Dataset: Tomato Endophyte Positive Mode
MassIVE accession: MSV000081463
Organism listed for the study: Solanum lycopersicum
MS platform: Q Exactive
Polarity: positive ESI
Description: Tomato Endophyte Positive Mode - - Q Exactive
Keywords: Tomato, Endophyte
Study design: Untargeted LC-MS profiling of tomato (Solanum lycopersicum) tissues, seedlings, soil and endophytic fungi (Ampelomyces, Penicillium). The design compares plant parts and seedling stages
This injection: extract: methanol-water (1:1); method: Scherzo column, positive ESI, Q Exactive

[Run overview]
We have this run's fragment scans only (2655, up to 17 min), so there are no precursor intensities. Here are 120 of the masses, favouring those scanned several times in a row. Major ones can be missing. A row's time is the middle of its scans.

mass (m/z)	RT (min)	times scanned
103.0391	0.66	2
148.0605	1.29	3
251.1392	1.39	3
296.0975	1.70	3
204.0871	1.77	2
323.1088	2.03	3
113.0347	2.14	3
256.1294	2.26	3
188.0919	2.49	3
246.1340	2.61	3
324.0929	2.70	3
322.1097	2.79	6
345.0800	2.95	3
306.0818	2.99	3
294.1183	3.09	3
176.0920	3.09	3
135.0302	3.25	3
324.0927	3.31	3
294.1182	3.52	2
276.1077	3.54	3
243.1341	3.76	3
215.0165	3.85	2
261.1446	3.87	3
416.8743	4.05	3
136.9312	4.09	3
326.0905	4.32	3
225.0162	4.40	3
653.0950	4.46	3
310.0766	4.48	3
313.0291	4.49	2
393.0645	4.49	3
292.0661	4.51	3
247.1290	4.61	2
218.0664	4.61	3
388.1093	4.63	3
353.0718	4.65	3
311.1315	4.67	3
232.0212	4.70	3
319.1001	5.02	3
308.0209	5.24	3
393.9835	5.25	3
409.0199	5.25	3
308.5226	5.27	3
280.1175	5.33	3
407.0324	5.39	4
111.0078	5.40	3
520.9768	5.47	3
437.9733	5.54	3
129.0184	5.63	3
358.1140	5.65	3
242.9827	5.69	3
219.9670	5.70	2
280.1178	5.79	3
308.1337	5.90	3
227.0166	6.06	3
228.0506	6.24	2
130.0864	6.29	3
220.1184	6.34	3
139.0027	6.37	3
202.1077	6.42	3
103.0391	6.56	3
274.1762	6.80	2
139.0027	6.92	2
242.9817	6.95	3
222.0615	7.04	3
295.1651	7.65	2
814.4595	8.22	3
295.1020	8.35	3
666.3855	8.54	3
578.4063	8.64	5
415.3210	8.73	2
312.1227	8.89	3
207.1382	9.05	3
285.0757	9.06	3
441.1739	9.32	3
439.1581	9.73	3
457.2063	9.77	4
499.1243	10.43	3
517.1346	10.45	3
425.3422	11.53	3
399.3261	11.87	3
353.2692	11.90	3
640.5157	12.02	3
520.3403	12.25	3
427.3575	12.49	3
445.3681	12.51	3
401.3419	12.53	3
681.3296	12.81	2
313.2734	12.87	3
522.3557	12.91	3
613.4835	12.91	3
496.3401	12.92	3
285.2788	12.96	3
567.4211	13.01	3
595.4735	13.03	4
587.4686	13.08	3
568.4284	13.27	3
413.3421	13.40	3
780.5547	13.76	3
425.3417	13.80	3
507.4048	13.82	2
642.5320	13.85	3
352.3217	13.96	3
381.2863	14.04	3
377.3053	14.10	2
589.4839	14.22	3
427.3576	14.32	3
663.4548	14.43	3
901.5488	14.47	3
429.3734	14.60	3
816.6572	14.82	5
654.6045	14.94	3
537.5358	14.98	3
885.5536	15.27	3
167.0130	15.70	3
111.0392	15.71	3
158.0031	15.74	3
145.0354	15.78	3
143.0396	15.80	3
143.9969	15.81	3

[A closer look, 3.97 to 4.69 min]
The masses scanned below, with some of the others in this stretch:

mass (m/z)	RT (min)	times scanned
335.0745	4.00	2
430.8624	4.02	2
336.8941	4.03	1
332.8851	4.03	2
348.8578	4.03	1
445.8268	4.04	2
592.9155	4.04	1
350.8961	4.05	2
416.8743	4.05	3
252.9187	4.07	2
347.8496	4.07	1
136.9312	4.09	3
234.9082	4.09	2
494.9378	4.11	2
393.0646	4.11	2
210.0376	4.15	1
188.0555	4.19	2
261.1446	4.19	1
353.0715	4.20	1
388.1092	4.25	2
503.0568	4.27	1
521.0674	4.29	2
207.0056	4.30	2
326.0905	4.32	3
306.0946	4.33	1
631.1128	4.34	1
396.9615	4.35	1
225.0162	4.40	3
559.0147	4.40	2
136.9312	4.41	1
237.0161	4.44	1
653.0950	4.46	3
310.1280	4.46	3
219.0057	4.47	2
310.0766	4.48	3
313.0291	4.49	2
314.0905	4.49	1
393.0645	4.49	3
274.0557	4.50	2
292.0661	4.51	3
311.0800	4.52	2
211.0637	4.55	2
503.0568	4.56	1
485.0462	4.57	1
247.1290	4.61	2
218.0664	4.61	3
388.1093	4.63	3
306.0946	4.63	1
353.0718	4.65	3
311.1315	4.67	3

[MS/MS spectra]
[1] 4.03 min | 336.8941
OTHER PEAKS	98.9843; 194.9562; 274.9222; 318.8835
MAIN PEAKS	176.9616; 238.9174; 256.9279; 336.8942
Reads as inorganic or metal-containing ion. Estimated probability 0.80.

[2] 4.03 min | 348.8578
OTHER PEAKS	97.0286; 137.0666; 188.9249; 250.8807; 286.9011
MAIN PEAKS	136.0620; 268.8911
Reads as inorganic or metal-containing ion. Estimated probability 0.80.

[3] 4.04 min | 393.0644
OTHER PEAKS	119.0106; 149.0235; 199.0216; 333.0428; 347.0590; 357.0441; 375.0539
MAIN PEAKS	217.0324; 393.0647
Likely Digalacturonate, O=C(O)C1OC(OC2C(C(=O)O)OC(O)C(O)C2O)C(O)C(O)C1O or a close isomer (C12H18O13, [M+Na]+). Estimated probability 0.70.
Fragment ions:
- m/z 393.0647 precursor
- m/z 375.0539 C12H16NaO12+ (loss of H2O)
- m/z 333.0428 C10H14NaO11+ (loss of C2H4O2)
- m/z 217.0324 C6H10NaO7+ (loss of C6H8O6)
- m/z 199.0216 C6H8NaO6+ (loss of C6H10O7)
- m/z 119.0106 C5H4NaO2+

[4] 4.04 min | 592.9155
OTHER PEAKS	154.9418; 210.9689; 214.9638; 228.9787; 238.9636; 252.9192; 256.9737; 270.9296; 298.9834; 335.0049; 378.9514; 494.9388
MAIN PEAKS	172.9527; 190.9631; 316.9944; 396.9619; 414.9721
Reads as inorganic or metal-containing ion. Estimated probability 0.65.

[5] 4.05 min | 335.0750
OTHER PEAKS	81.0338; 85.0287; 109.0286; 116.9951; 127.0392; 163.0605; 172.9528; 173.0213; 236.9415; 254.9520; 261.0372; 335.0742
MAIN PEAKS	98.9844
C9H20O11P+; most likely C9H19O11P as [M+H]+. No structure assigned. Estimated probability 0.99.
Fragment ions:
- m/z 335.0742 precursor
- m/z 261.0372 C6H14O9P+ (loss of C3H6O2)
- m/z 173.0213 C3H10O6P+ (loss of C6H10O5)
- m/z 163.0605 C6H11O5+ (loss of C3H9O6P)
- m/z 109.0286 C6H5O2+
- m/z 98.9844 H4O4P+
- m/z 85.0287 C4H5O2+
- m/z 81.0338 C5H5O+
Ranked candidates for C9H19O11P [M+H]+:
- Glycerylphosphoinositol, O=P(O)(OCC(O)CO)OC1C(O)C(O)C(O)C(O)C1O, p=0.39
- O=P(O)(OCC(O)CO)OC1OC(CO)C(O)C(O)C1O, p=0.04
- O=P(O)(OC(CO)CO)OC1C(O)C(O)C(O)C(O)C1O (in silico), p=0.03
- none of these, p=0.54

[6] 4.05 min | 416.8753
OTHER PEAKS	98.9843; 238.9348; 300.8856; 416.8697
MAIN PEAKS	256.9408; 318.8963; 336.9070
Reads as inorganic or metal-containing ion. Estimated probability 0.80.

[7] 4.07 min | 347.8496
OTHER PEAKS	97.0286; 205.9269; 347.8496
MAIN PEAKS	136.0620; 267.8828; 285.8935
Reads as inorganic or metal-containing ion. Estimated probability 0.80.

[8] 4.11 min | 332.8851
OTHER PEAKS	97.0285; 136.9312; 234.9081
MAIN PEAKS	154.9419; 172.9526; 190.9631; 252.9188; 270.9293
Reads as inorganic or metal-containing ion. Estimated probability 0.80.

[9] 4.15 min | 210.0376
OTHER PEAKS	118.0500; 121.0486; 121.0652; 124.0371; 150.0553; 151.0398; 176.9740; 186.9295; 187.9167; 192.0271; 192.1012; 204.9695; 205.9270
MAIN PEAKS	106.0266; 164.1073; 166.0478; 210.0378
C7H9NNaO5+; most likely C7H9NO5 as [M+Na]+. No structure assigned. Estimated probability 0.88.
Fragment ions:
- m/z 210.0378 precursor
- m/z 192.0271 C7H7NNaO4+ (loss of H2O)
- m/z 166.0478 C6H9NNaO3+ (loss of CO2)
- m/z 124.0371 C4H7NNaO2+ (loss of C3H2O3)
- m/z 118.0500 C4H8NO3+ (loss of C3HNaO2)
- m/z 106.0266 C4H5NNaO+ (loss of C3H4O4)
Ranked candidates for C7H9NO5 [M+Na]+:
- Macpca, O=C(O)CC(=O)NC1(C(=O)O)CC1, p=0.10
- none of these, p=0.90

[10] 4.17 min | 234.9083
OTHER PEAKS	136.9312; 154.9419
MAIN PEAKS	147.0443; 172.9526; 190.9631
Reads as inorganic or metal-containing ion. Estimated probability 0.80.

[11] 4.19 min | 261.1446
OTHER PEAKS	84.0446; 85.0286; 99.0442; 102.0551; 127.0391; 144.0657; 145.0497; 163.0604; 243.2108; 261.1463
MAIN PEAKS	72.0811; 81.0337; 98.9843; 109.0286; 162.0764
Composition C11H21N2O5+; not identified further. Estimated probability 0.98. Class: Carboxylic acids and derivatives. A better scan would help confirm this.
Fragment ions:
- m/z 261.1463 precursor
- m/z 163.0604 C6H11O5+ (loss of C5H10N2)
- m/z 162.0764 C6H12NO4+ (loss of C5H9NO)
- m/z 145.0497 C6H9O4+ (loss of C5H12N2O)
- m/z 144.0657 C6H10NO3+ (loss of C5H11NO2)
- m/z 127.0391 C6H7O3+ (loss of C5H14N2O2)
- m/z 109.0286 C6H5O2+
- m/z 102.0551 C4H8NO2+ (loss of C7H13NO3)
- m/z 99.0442 C5H7O2+ (loss of C6H14N2O3)
- m/z 85.0286 C4H5O2+ (loss of C7H16N2O3)
- m/z 84.0446 C4H6NO+ (loss of C7H15NO4)
- m/z 81.0337 C5H5O+ (loss of C6H16N2O4)
- m/z 72.0811 C4H10N+ (loss of C7H11NO5)

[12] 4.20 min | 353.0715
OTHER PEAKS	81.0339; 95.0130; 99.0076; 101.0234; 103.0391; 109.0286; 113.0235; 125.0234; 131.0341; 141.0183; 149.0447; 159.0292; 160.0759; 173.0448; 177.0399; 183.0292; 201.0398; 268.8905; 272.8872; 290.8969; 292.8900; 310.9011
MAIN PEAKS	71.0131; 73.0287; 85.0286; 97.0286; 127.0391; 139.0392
Composition C12H17O12+; not identified further. Estimated probability 1.00.
Fragment ions:
- m/z 201.0398 C8H9O6+ (loss of C4H8O6)
- m/z 183.0292 C8H7O5+ (loss of C4H10O7)
- m/z 177.0399 C6H9O6+ (loss of C6H8O6)
- m/z 159.0292 C6H7O5+ (loss of C6H10O7)
- m/z 149.0447 C5H9O5+
- m/z 141.0183 C6H5O4+
- m/z 139.0392 C7H7O3+
- m/z 131.0341 C5H7O4+
- m/z 127.0391 C6H7O3+
- m/z 125.0234 C6H5O3+
- m/z 113.0235 C5H5O3+
- m/z 109.0286 C6H5O2+
- m/z 103.0391 C4H7O3+
- m/z 101.0234 C4H5O3+
- m/z 99.0076 C4H3O3+
- m/z 97.0286 C5H5O2+
- m/z 85.0286 C4H5O2+
- m/z 81.0339 C5H5O+
- m/z 73.0287 C3H5O2+
- m/z 71.0131 C3H3O2+

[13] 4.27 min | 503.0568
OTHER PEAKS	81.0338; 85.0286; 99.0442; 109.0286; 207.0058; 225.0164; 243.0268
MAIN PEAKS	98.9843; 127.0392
[M+H]+ of C12H24O17P2; a weak lead is O=P(O)(O)OCC1OC(OC2C(COP(=O)(O)O)OC(O)C(O)C2O)C(O)C(O)C1O or something close to it. Estimated probability 0.51. Class: Organooxygen compounds.
Fragment ions:
- m/z 243.0268 C6H12O8P+
- m/z 225.0164 C6H10O7P+
- m/z 207.0058 C6H8O6P+
- m/z 127.0392 C6H7O3+
- m/z 109.0286 C6H5O2+
- m/z 99.0442 C5H7O2+
- m/z 98.9843 H4O4P+
- m/z 85.0286 C4H5O2+
- m/z 81.0338 C5H5O+
Ranked candidates for C12H24O17P2 [M+H]+:
- O=P(O)(O)OCC1OC(OC2C(COP(=O)(O)O)OC(O)C(O)C2O)C(O)C(O)C1O, p=0.18
- O=P(O)(O)OCC1OC(OC2OC(COP(=O)(O)O)C(O)C(O)C2O)C(O)C(O)C1O, p=0.10
- O=P(O)(O)OCC1OC(OP(=O)(O)OCC2OC(O)C(O)C(O)C2O)C(O)C(O)C1O, p=0.09
- O=C(COP(=O)(O)OCC(=O)C(O)C(O)C(O)COP(=O)(O)O)C(O)C(O)C(O)CO, p=0.09
- O=P(O)(O)OC1C(O)C(O)C(O)C(O)C1OC1C(O)C(O)C(O)C(O)C1OP(=O)(O)O, p=0.05
- none of these, p=0.49

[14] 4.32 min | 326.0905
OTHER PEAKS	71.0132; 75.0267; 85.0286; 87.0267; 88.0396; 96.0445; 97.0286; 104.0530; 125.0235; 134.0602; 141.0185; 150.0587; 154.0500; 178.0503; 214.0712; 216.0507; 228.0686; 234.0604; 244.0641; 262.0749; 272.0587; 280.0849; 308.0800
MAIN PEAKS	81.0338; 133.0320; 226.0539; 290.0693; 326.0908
C11H20NO8S+; most likely C11H19NO8S as [M+H]+. No structure assigned. Estimated probability 0.99.
Fragment ions:
- m/z 326.0908 precursor
- m/z 308.0800 C11H18NO7S+ (loss of H2O)
- m/z 290.0693 C11H16NO6S+ (loss of 2 H2O)
- m/z 280.0849 C10H18NO6S+ (loss of CH2O2)
- m/z 272.0587 C11H14NO5S+ (loss of 3 H2O)
- m/z 262.0749 C10H16NO5S+ (loss of CH2O2 + H2O)
- m/z 244.0641 C10H14NO4S+
- m/z 234.0604 C8H12NO7+ (loss of C3H8OS)
- m/z 226.0539 C10H12NO3S+
- m/z 216.0507 C8H10NO6+
- m/z 214.0712 C9H12NO5+
- m/z 178.0503 C9H8NO3+
- m/z 154.0500 C7H8NO3+
- m/z 150.0587 C5H12NO2S+ (loss of C6H8O6)
- m/z 141.0185 C6H5O4+
- m/z 134.0602 C8H8NO+
- m/z 133.0320 C5H9O2S+ (loss of C6H11NO6)
- m/z 125.0235 C6H5O3+
- m/z 104.0530 C4H10NS+
- m/z 97.0286 C5H5O2+
- m/z 87.0267 C4H7S+
- m/z 85.0286 C4H5O2+
- m/z 81.0338 C5H5O+
- m/z 75.0267 C3H7S+
- m/z 71.0132 C3H3O2+
Ranked candidates for C11H19NO8S [M+H]+:
- CSCCC(NC(=O)C1OC(O)C(O)C(O)C1O)C(=O)O (in silico), p=0.17
- none of these, p=0.83

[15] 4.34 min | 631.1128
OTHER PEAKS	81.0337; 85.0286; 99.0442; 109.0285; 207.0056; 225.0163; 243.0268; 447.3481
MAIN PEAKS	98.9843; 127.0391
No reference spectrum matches. Candidate ion formulas, none certain: C23H28NaO19+ 0.48; C18H32O22P+ 0.34. Small ions: 127.0391 C6H7O3+, 109.0285 C6H5O2+, 85.0286 C4H5O2+.

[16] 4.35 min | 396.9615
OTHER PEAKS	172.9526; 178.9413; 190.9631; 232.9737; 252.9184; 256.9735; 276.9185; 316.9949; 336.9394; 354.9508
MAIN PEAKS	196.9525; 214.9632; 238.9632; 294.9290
Reads as inorganic or metal-containing ion. Estimated probability 0.80.

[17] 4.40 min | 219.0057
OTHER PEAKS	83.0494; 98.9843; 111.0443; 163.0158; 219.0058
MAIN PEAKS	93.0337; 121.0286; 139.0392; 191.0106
C7H8O6P+; most likely C7H7O6P as [M+H]+. No structure assigned. Estimated probability 0.73.
Fragment ions:
- m/z 219.0058 precursor
- m/z 191.0106 C6H8O5P+ (loss of CO)
- m/z 163.0158 C5H8O4P+ (loss of C2O2)
- m/z 139.0392 C7H7O3+ (loss of HPO3)
- m/z 121.0286 C7H5O2+ (loss of H3PO4)
- m/z 111.0443 C6H7O2+ (loss of CHO4P)
- m/z 98.9843 H4O4P+ (loss of C7H4O2)
- m/z 93.0337 C6H5O+ (loss of CH3O5P)
- m/z 83.0494 C5H7O+ (loss of C2HO5P)

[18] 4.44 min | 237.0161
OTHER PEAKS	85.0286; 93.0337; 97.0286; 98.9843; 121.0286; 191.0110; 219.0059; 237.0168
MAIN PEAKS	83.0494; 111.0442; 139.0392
C7H10O7P+; most likely C7H9O7P as [M+H]+. No structure assigned. Estimated probability 0.77.
Fragment ions:
- m/z 237.0168 precursor
- m/z 219.0059 C7H8O6P+ (loss of H2O)
- m/z 191.0110 C6H8O5P+ (loss of CH2O2)
- m/z 139.0392 C7H7O3+ (loss of H3PO4)
- m/z 121.0286 C7H5O2+
- m/z 111.0442 C6H7O2+ (loss of CH3O5P)
- m/z 98.9843 H4O4P+ (loss of C7H6O3)
- m/z 97.0286 C5H5O2+ (loss of C2H5O5P)
- m/z 93.0337 C6H5O+ (loss of CH5O6P)
- m/z 83.0494 C5H7O+ (loss of C2H3O6P)

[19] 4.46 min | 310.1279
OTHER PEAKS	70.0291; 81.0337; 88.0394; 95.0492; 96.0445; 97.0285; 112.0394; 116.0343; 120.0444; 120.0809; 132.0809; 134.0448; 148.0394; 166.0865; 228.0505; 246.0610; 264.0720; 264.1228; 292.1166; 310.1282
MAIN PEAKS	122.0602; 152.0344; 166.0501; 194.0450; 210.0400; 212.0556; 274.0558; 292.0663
Best ion formula, uncertain: C15H20NO6+. Estimated probability 0.74.
Fragment ions:
- m/z 310.1282 precursor
- m/z 264.1228 C14H18NO4+ (loss of CH2O2)
- m/z 228.0505 C9H10NO6+ (loss of C6H10)
- m/z 212.0556 C9H10NO5+ (loss of C6H10O)
- m/z 210.0400 C9H8NO5+ (loss of C6H12O)
- m/z 194.0450 C9H8NO4+ (loss of C6H12O2)
- m/z 166.0865 C9H12NO2+ (loss of C6H8O4)
- m/z 166.0501 C8H8NO3+ (loss of C7H12O3)
- m/z 152.0344 C7H6NO3+ (loss of C8H14O3)
- m/z 148.0394 C8H6NO2+ (loss of C7H14O4)
- m/z 134.0448 C4H8NO4+ (loss of C11H12O2)
- m/z 132.0809 C9H10N+ (loss of C6H10O6)
- m/z 122.0602 C7H8NO+ (loss of C8H12O5)
- m/z 120.0809 C8H10N+ (loss of C7H10O6)
- m/z 120.0444 C7H6NO+ (loss of C8H14O5)
- m/z 116.0343 C4H6NO3+ (loss of C11H14O3)
- m/z 112.0394 C5H6NO2+ (loss of C10H14O4)
- m/z 97.0285 C5H5O2+
- m/z 96.0445 C5H6NO+
- m/z 95.0492 C6H7O+
- m/z 88.0394 C3H6NO2+
- m/z 81.0337 C5H5O+
- m/z 70.0291 C3H4NO+

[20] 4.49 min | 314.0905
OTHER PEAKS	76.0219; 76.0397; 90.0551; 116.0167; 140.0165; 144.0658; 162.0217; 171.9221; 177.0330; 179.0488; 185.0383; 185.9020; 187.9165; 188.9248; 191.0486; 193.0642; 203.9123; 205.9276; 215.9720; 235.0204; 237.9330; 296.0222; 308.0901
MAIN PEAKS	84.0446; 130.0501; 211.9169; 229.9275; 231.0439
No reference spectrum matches. Formula: undetermined. Small ions: 144.0658 C6H10NO3+, 130.0501 C5H8NO3+, 90.0551 C3H8NO2+, 84.0446 C4H6NO+, 76.0397 C2H6NO2+. Commonly read as 84.0446 (glutamate or glutamine fragment), though other structures fit.

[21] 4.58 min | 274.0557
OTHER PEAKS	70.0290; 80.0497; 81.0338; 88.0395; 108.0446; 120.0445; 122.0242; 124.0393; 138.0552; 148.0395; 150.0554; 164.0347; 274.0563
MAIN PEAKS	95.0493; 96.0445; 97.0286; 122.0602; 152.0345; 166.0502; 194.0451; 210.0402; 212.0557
Best ion formula, uncertain: C10H12NO8+. Estimated probability 0.50.
Fragment ions:
- m/z 274.0563 precursor
- m/z 212.0557 C9H10NO5+ (loss of CH2O3)
- m/z 210.0402 C9H8NO5+ (loss of CH2O2 + H2O)
- m/z 194.0451 C9H8NO4+ (loss of CH4O4)
- m/z 166.0502 C8H8NO3+ (loss of C2H4O5)
- m/z 164.0347 C8H6NO3+ (loss of C2H6O5)
- m/z 152.0345 C7H6NO3+ (loss of C3H6O5)
- m/z 150.0554 C8H8NO2+ (loss of C2H4O6)
- m/z 148.0395 C8H6NO2+ (loss of C2H6O6)
- m/z 138.0552 C7H8NO2+ (loss of C3H4O6)
- m/z 124.0393 C6H6NO2+ (loss of C4H6O6)
- m/z 122.0602 C7H8NO+ (loss of C3H4O7)
- m/z 122.0242 C6H4NO2+ (loss of C4H8O6)
- m/z 120.0445 C7H6NO+ (loss of C3H6O7)
- m/z 108.0446 C6H6NO+ (loss of C4H6O7)
- m/z 97.0286 C5H5O2+ (loss of C5H7NO6)
- m/z 96.0445 C5H6NO+ (loss of C5H6O7)
- m/z 95.0493 C6H7O+ (loss of C4H5NO7)
- m/z 88.0395 C3H6NO2+ (loss of C7H6O6)
- m/z 81.0338 C5H5O+ (loss of C5H7NO7)
- m/z 80.0497 C5H6N+ (loss of C5H6O8)
- m/z 70.0290 C3H4NO+

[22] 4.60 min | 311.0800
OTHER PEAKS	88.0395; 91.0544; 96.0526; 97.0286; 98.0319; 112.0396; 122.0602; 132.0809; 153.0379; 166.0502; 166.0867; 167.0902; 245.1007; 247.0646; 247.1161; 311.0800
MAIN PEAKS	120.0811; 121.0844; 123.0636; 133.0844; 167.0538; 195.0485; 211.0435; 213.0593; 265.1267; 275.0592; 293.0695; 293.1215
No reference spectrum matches. Formula: undetermined. Losses from the precursor: H2O to 293.0695, 2 H2O to 275.0592, CH2O2 + H2O to 247.0646. Small ions: 132.0809 C9H10N+, 122.0602 C7H8NO+, 120.0811 C8H10N+, 112.0396 C5H6NO2+, 97.0286 C5H5O2+, 91.0544 C7H7+, 88.0395 C3H6NO2+. Commonly read as 120.0811 (phenylalanine immonium), though other structures fit.

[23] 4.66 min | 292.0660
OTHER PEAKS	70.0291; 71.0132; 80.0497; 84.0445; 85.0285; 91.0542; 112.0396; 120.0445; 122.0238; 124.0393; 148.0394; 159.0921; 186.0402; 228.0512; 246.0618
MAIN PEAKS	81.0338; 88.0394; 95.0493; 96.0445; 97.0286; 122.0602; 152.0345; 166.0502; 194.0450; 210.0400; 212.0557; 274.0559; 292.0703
Formula only (level 4): ion C10H14NO9+; adduct uncertain.
Fragment ions:
- m/z 292.0703 precursor
- m/z 274.0559 C10H12NO8+ (loss of H2O)
- m/z 246.0618 C9H12NO7+ (loss of CH2O2)
- m/z 228.0512 C9H10NO6+ (loss of CH2O2 + H2O)
- m/z 212.0557 C9H10NO5+ (loss of CH4O4)
- m/z 210.0400 C9H8NO5+
- m/z 194.0450 C9H8NO4+
- m/z 186.0402 C7H8NO5+ (loss of C3H6O4)
- m/z 166.0502 C8H8NO3+ (loss of C2H6O6)
- m/z 152.0345 C7H6NO3+ (loss of C3H8O6)
- m/z 148.0394 C8H6NO2+
- m/z 124.0393 C6H6NO2+ (loss of C4H8O7)
- m/z 122.0602 C7H8NO+ (loss of C3H6O8)
- m/z 122.0238 C6H4NO2+ (loss of C4H10O7)
- m/z 120.0445 C7H6NO+ (loss of C3H8O8)
- m/z 112.0396 C5H6NO2+ (loss of C5H8O7)
- m/z 97.0286 C5H5O2+ (loss of C5H9NO7)
- m/z 96.0445 C5H6NO+ (loss of C5H8O8)
- m/z 95.0493 C6H7O+ (loss of C4H7NO8)
- m/z 91.0542 C7H7+
- m/z 88.0394 C3H6NO2+
- m/z 85.0285 C4H5O2+
- m/z 84.0445 C4H6NO+
- m/z 81.0338 C5H5O+
- m/z 80.0497 C5H6N+
- m/z 71.0132 C3H3O2+
- m/z 70.0291 C3H4NO+

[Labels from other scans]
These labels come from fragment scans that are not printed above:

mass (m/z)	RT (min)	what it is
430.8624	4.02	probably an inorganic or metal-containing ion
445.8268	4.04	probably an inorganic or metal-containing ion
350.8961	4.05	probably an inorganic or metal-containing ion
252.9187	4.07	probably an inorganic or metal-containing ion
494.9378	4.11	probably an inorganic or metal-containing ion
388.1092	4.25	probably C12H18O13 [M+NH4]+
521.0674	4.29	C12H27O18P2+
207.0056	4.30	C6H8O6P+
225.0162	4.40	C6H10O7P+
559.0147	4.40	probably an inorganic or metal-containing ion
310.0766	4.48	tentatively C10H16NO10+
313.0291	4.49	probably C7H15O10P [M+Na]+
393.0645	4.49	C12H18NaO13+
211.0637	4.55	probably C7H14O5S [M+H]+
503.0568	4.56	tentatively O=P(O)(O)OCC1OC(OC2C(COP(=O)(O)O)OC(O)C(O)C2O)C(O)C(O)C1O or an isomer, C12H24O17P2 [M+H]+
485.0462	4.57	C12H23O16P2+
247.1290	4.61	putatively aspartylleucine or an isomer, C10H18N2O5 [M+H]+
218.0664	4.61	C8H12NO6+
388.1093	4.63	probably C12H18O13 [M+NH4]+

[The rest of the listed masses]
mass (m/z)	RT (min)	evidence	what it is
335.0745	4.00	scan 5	probably C9H19O11P [M+H]+
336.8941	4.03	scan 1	probably an inorganic or metal-containing ion
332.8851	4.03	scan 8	probably an inorganic or metal-containing ion
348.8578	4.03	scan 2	probably an inorganic or metal-containing ion
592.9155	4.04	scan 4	probably an inorganic or metal-containing ion
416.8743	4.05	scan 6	probably an inorganic or metal-containing ion
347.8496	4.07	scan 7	probably an inorganic or metal-containing ion
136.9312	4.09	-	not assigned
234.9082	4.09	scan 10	probably an inorganic or metal-containing ion
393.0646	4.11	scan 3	likely Digalacturonate or an isomer, C12H18O13 [M+Na]+
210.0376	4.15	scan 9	probably C7H9NO5 [M+Na]+
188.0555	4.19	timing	probably [M+H]+ of the molecule that gives 210.0376 (C7H9NO5)
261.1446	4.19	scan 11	probably C11H21N2O5+
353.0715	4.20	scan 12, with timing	probably [M+H-H2O]+ of the molecule that gives 388.1092 (C12H18O13)
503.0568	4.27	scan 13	tentatively O=P(O)(O)OCC1OC(OC2C(COP(=O)(O)O)OC(O)C(O)C2O)C(O)C(O)C1O or an isomer, C12H24O17P2 [M+H]+
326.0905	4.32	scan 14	probably C11H19NO8S [M+H]+
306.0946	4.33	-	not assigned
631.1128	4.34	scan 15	not assigned
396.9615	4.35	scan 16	probably an inorganic or metal-containing ion
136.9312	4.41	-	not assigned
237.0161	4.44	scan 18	probably C7H9O7P [M+H]+
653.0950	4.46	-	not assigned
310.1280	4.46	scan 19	tentatively C15H20NO6+
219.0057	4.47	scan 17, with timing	probably [M+H-H2O]+ of the molecule that gives 237.0161 (C7H9O7P)
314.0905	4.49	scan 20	not assigned
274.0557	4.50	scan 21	tentatively C10H12NO8+
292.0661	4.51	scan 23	C10H14NO9+
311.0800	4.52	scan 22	not assigned
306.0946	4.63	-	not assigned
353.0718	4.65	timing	probably [M+H-H2O]+ of the molecule that gives 388.1093 (C12H18O13)
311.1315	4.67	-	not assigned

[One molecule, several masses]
- At 4.15 min, 2 masses probably come from one molecule, C7H9NO5: 210.0376 [M+Na]+ and 188.0555 [M+H]+.
- At 4.25 min, 2 masses probably come from one molecule, C12H18O13: 388.1092 [M+NH4]+ and 353.0715 [M+H-H2O]+.
- At 4.44 min, 2 masses probably come from one molecule, C7H9O7P: 237.0161 [M+H]+ and 219.0057 [M+H-H2O]+.
- At 4.63 min, 2 masses probably come from one molecule, C12H18O13: 388.1093 [M+NH4]+ and 353.0718 [M+H-H2O]+.